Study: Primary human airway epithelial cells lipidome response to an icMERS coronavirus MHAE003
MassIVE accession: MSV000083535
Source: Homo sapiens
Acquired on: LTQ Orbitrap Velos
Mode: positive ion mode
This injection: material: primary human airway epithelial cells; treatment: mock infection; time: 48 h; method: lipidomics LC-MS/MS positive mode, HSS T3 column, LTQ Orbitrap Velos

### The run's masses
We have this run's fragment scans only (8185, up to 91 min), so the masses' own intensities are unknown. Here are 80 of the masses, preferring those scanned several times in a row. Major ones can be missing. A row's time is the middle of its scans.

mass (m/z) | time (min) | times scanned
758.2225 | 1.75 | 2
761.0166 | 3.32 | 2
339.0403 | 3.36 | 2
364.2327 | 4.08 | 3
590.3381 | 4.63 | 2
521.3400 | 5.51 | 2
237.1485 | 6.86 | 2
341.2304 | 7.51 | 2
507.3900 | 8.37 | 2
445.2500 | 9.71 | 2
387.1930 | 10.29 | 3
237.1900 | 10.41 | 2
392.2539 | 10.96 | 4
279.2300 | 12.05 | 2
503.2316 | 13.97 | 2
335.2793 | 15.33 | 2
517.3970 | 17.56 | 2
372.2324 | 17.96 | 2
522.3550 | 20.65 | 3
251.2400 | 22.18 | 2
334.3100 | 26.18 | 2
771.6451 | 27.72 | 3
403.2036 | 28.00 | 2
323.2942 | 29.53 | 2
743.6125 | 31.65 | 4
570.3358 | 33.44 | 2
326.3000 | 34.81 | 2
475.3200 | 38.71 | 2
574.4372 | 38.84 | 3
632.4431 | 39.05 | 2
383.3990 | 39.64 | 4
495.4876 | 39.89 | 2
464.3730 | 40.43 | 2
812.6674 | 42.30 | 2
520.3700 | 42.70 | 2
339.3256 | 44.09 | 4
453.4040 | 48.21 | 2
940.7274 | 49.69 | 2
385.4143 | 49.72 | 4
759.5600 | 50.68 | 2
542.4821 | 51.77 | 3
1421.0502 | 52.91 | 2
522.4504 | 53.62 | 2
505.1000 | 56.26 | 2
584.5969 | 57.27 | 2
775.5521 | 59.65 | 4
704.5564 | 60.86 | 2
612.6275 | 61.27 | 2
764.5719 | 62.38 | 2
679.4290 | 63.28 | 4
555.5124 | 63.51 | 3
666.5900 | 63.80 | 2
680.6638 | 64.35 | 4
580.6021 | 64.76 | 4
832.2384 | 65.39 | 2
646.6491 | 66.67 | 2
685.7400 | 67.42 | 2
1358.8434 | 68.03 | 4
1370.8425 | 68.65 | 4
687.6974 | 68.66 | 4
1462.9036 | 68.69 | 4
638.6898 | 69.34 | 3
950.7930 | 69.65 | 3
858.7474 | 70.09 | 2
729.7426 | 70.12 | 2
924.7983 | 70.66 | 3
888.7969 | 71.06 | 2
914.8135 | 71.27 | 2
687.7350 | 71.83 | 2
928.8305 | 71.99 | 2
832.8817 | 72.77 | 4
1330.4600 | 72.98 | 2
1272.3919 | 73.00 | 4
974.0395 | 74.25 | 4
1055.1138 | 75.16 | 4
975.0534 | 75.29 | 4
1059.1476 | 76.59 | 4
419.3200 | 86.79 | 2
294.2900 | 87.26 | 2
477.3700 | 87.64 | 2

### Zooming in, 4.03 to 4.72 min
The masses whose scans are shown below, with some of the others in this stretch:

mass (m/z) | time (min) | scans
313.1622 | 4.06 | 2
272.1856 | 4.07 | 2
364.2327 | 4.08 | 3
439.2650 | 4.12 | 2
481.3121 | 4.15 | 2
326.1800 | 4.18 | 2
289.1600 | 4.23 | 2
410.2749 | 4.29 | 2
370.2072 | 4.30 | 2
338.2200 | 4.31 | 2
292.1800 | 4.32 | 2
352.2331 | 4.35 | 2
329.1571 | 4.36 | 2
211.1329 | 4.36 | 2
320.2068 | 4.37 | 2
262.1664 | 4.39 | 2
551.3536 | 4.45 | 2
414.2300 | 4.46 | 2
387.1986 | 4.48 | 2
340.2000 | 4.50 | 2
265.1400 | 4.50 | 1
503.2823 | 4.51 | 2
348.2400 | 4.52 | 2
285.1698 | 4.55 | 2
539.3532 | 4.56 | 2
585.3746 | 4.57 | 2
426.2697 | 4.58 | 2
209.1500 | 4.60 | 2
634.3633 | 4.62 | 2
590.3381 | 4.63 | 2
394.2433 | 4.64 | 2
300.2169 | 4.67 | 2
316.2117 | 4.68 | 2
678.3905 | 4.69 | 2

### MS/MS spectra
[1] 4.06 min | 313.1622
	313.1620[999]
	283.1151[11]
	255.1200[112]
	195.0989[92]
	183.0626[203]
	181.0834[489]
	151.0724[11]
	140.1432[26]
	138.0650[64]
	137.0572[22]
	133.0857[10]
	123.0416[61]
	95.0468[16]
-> Likely formula C14H26O6 ([M+Na]+, ion C14H26NaO6+).
Annotated peaks: 123.0416 C5H8NaO2+ | 137.0572 C6H10NaO2+ | 181.0834 C8H14NaO3+ | 183.0626 C7H12NaO4+ | 195.0989 C9H16NaO3+ | 255.1200 C11H20NaO5+ | 313.1620 precursor

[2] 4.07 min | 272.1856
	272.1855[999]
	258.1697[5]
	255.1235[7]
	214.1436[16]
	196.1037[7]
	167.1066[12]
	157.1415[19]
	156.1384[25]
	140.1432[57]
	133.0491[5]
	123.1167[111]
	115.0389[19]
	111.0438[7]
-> Best ion formula, uncertain: C14H26NO4+.
Annotated peaks: 111.0438 C6H7O2+ | 115.0389 C5H7O3+ | 123.1167 C9H15+ | 133.0491 C5H9O4+ | 140.1432 C9H18N+ | 156.1384 C9H18NO+ | 167.1066 C10H15O2+ | 214.1436 C11H20NO3+ | 258.1697 C13H24NO4+ | 272.1855 precursor

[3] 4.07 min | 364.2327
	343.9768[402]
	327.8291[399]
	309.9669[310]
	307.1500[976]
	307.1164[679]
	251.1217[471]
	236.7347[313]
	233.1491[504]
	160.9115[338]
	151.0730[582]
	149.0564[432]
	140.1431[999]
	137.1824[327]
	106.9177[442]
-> Best ion formula, uncertain: C17H34NO7+. A better scan would help confirm this. Some main peaks are unassigned, so the spectrum may be mixed.

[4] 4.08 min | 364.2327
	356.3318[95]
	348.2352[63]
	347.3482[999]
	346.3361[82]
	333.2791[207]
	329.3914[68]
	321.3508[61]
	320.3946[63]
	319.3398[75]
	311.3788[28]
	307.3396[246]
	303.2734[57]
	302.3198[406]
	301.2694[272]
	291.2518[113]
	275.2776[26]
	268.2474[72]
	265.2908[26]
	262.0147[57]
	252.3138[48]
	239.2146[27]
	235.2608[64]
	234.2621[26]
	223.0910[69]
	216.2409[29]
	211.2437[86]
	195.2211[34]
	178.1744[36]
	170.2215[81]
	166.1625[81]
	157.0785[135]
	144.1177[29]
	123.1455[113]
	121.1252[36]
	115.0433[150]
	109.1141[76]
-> Best ion formula, uncertain: C17H34NO7+. A better scan would help confirm this. Some main peaks are unassigned, so the spectrum may be mixed.

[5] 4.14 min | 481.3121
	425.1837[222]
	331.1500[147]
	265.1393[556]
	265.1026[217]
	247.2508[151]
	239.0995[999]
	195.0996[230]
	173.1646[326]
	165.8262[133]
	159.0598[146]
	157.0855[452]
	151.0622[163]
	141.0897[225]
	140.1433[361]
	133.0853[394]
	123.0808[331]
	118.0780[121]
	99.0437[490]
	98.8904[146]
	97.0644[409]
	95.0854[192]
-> Small ions: 140.1433 C9H18N+, 123.0808 C8H11O+, 95.0854 C7H11+.

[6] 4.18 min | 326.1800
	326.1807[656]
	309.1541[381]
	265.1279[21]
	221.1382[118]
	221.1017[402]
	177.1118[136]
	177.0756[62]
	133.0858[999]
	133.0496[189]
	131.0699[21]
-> Tentatively 1,3,6,9,12,15,18-heptaoxacycloicosan-2-one, O=C1OCCOCCOCCOCCOCCOCCO1 (C13H24O8, [M+NH4]+).
Chance of each structure for C13H24O8 [M+NH4]+: 1,3,6,9,12,15,18-heptaoxacycloicosan-2-one, O=C1OCCOCCOCCOCCOCCOCCO1 (0.70) | 1,4,7,10,13,16-hexaoxacyclooctadecane-2-carboxylic acid, O=C(O)C1COCCOCCOCCOCCOCCO1 (0.05) | not listed (0.25)
Annotated peaks: 133.0496 C5H9O4+ | 133.0858 C6H13O3+ | 177.0756 C7H13O5+ | 177.1118 C8H17O4+ | 221.1017 C9H17O6+ | 221.1382 C10H21O5+ | 309.1541 C13H25O8+ | 326.1807 precursor

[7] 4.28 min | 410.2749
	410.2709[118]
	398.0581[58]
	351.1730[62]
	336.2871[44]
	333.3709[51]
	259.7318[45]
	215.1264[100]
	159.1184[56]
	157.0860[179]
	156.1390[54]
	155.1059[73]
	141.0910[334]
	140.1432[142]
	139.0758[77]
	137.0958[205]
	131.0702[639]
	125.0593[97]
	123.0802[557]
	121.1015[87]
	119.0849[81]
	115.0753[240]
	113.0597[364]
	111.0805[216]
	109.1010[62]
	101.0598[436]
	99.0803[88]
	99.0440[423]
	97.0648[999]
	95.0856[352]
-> Likely formula C19H36O8 ([M+NH4]+, ion C19H40NO8+).
Annotated peaks: 95.0856 C7H11+ | 97.0648 C6H9O+ | 99.0440 C5H7O2+ | 99.0803 C6H11O+ | 101.0598 C5H9O2+ | 109.1010 C8H13+ | 111.0805 C7H11O+ | 113.0597 C6H9O2+ | 115.0753 C6H11O2+ | 119.0849 C9H11+ | 121.1015 C9H13+ | 123.0802 C8H11O+ | 125.0593 C7H9O2+ | 131.0702 C6H11O3+ | 137.0958 C9H13O+ | 139.0758 C8H11O2+ | 141.0910 C8H13O2+ | 155.1059 C9H15O2+ | 156.1390 C9H18NO+ | 157.0860 C8H13O3+ | 215.1264 C11H19O4+ | 410.2709 precursor

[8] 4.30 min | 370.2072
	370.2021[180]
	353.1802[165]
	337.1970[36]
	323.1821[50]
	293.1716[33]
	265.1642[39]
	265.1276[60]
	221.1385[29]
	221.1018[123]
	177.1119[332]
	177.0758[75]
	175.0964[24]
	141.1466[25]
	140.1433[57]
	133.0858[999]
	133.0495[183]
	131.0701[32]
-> Losses from the precursor: NH3 to 353.1802. Tentative formulas, best first: C15H32NO9+, score 0.54. If C15H32NO9+: assigned ions: 353.1802 C15H29O9+, 265.1276 C11H21O7+, 221.1018 C9H17O6+, 177.1119 C8H17O4+, 177.0758 C7H13O5+, 133.0858 C6H13O3+, 133.0495 C5H9O4+.

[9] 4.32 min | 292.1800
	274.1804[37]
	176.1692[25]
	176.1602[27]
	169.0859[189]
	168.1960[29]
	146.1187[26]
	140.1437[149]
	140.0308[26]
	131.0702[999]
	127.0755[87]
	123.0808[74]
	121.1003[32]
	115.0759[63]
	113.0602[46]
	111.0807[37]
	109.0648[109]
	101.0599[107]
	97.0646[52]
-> Small ions: 140.1437 C9H18N+, 115.0759 C6H11O2+.

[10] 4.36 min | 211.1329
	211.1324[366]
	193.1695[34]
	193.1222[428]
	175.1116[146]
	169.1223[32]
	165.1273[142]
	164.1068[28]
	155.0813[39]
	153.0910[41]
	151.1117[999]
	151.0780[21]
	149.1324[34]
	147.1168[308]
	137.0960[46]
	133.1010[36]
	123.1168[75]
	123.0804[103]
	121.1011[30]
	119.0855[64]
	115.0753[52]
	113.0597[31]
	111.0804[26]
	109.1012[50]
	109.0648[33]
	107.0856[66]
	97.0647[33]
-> Likely formula C12H18O3 ([M+H]+, ion C12H19O3+).
Annotated peaks: 107.0856 C8H11+ | 109.1012 C8H13+ | 115.0753 C6H11O2+ | 119.0855 C9H11+ | 123.0804 C8H11O+ | 123.1168 C9H15+ | 137.0960 C9H13O+ | 147.1168 C11H15+ | 151.1117 C10H15O+ | 153.0910 C9H13O2+ | 165.1273 C11H17O+ | 175.1116 C12H15O+ | 193.1222 C12H17O2+ | 211.1324 precursor

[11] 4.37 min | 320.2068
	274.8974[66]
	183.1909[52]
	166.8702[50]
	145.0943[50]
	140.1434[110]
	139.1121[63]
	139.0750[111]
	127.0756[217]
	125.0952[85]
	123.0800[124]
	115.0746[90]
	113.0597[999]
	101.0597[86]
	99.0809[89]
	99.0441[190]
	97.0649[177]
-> Likely formula C15H26O6 ([M+NH4]+, ion C15H30NO6+).
Chance of each structure for C15H26O6 [M+NH4]+: CC1(C)OCC(C2OC(C)(C)OC2C2COC(C)(C)O2)O1 (0.10) | not listed (0.90)
Annotated peaks: 97.0649 C6H9O+ | 99.0441 C5H7O2+ | 99.0809 C6H11O+ | 101.0597 C5H9O2+ | 113.0597 C6H9O2+ | 115.0746 C6H11O2+ | 123.0800 C8H11O+ | 125.0952 C8H13O+ | 127.0756 C7H11O2+ | 139.0750 C8H11O2+ | 139.1121 C9H15O+

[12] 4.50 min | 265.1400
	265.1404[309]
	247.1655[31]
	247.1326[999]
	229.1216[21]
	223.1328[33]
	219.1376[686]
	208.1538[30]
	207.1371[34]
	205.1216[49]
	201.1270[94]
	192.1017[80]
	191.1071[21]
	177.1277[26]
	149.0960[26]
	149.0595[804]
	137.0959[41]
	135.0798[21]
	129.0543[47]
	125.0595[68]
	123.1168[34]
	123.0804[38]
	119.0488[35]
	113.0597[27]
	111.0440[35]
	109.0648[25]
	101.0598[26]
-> Best ion formula, uncertain: C10H21N2O6+. The call may need more than this one scan.

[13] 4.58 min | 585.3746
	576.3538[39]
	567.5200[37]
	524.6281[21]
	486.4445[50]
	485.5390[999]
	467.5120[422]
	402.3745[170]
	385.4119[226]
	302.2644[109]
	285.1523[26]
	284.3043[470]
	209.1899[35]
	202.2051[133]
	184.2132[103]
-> Best ion formula, uncertain: C30H53N2O9+. A better scan would help confirm this. Some main peaks are unassigned, so the spectrum may be mixed.

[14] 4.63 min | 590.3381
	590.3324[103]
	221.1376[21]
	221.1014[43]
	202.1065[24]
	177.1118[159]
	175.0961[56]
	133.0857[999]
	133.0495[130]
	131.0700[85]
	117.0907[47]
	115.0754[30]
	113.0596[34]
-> Likely formula C25H48O14 ([M+NH4]+, ion C25H52NO14+).
Chance of each structure: C=COCCOCCOCCOCCOCCOCCOCCOCCOCCOCCOCCOC(=O)O as [M+NH4]+ (in silico) (0.07) | NCCOCCOCCOCCOCCOCCOCCOCCOCCOCCOCCOCCOC(=O)O as [M+H]+ (0.06) | C=COC(=O)OCCOCCOCCOCCOCCOCCOCCOCCOCCOCCOCCO as [M+NH4]+ (in silico) (0.04) | not listed (0.83)
Annotated peaks: 117.0907 C6H13O2+ | 131.0700 C6H11O3+ | 133.0495 C5H9O4+ | 133.0857 C6H13O3+ | 175.0961 C8H15O4+ | 177.1118 C8H17O4+ | 221.1014 C9H17O6+ | 590.3324 precursor

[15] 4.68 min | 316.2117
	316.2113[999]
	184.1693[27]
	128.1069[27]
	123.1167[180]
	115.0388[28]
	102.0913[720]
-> Likely formula C16H29NO5 ([M+H]+, ion C16H30NO5+). Class: Fatty Acyls.
Chance of each structure for C16H29NO5 [M+H]+: COC(=O)CCC(=O)OCCN1C(C)(C)CC(O)CC1(C)C (0.11) | CC1(C)CC(OC(=O)CCCC(=O)O)CC(C)(C)N1CCO (in silico) (0.03) | COC(=O)CCC(=O)OC1CC(C)(C)N(CCO)C(C)(C)C1 (in silico) (0.03) | not listed (0.83)
Annotated peaks: 102.0913 C5H12NO+ | 123.1167 C9H15+ | 316.2113 precursor

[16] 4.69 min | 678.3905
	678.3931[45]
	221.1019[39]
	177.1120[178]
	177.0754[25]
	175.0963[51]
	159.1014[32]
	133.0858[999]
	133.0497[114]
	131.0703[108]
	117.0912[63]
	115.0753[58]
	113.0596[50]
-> Likely formula C29H56O16 ([M+NH4]+, ion C29H60NO16+).
Chance of each structure for C29H56O16 [M+NH4]+: C=COCCOCCOCCOCCOCCOCCOCCOCCOCCOCCOCCOCCOCCOC(=O)O (in silico) (0.07) | CC(C)(C)OC(=O)COCCOCCOCCOCCOCCOCCOCCOCCOCCOCCOCCOC(=O)O (in silico) (0.05) | not listed (0.88)
Annotated peaks: 113.0596 C6H9O2+ | 115.0753 C6H11O2+ | 117.0912 C6H13O2+ | 131.0703 C6H11O3+ | 133.0497 C5H9O4+ | 133.0858 C6H13O3+ | 175.0963 C8H15O4+ | 177.1120 C8H17O4+ | 678.3931 precursor

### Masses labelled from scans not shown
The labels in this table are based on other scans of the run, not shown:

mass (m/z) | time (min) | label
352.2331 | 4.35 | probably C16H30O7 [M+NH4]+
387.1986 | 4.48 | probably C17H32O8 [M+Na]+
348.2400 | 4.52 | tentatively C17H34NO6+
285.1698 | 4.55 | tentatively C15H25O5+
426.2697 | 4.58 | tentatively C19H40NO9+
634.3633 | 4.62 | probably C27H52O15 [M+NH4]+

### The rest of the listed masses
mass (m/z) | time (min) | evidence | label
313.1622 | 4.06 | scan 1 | probably C14H26O6 [M+Na]+
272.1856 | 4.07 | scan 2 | tentatively C14H26NO4+
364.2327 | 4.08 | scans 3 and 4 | tentatively C17H34NO7+ (the spectrum may be mixed)
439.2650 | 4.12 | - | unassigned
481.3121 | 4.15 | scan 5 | unassigned
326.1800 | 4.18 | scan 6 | tentatively 1,3,6,9,12,15,18-heptaoxacycloicosan-2-one, C13H24O8 [M+NH4]+, usually a lab contaminant
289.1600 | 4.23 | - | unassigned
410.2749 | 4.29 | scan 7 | probably C19H36O8 [M+NH4]+
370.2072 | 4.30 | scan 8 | unassigned
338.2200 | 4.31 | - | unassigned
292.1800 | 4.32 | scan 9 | unassigned
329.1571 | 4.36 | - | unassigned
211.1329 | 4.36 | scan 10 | probably C12H18O3 [M+H]+
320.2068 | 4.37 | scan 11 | probably C15H26O6 [M+NH4]+
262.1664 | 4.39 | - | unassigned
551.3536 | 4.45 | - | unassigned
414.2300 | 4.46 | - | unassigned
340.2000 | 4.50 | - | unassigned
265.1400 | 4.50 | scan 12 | tentatively C10H21N2O6+
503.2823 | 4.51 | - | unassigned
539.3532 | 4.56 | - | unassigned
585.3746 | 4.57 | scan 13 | tentatively C30H53N2O9+ (the spectrum may be mixed)
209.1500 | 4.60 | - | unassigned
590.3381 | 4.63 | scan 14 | probably C25H48O14 [M+NH4]+
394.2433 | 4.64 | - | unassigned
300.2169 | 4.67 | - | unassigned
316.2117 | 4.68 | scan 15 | probably C16H29NO5 [M+H]+
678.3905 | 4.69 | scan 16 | probably C29H56O16 [M+NH4]+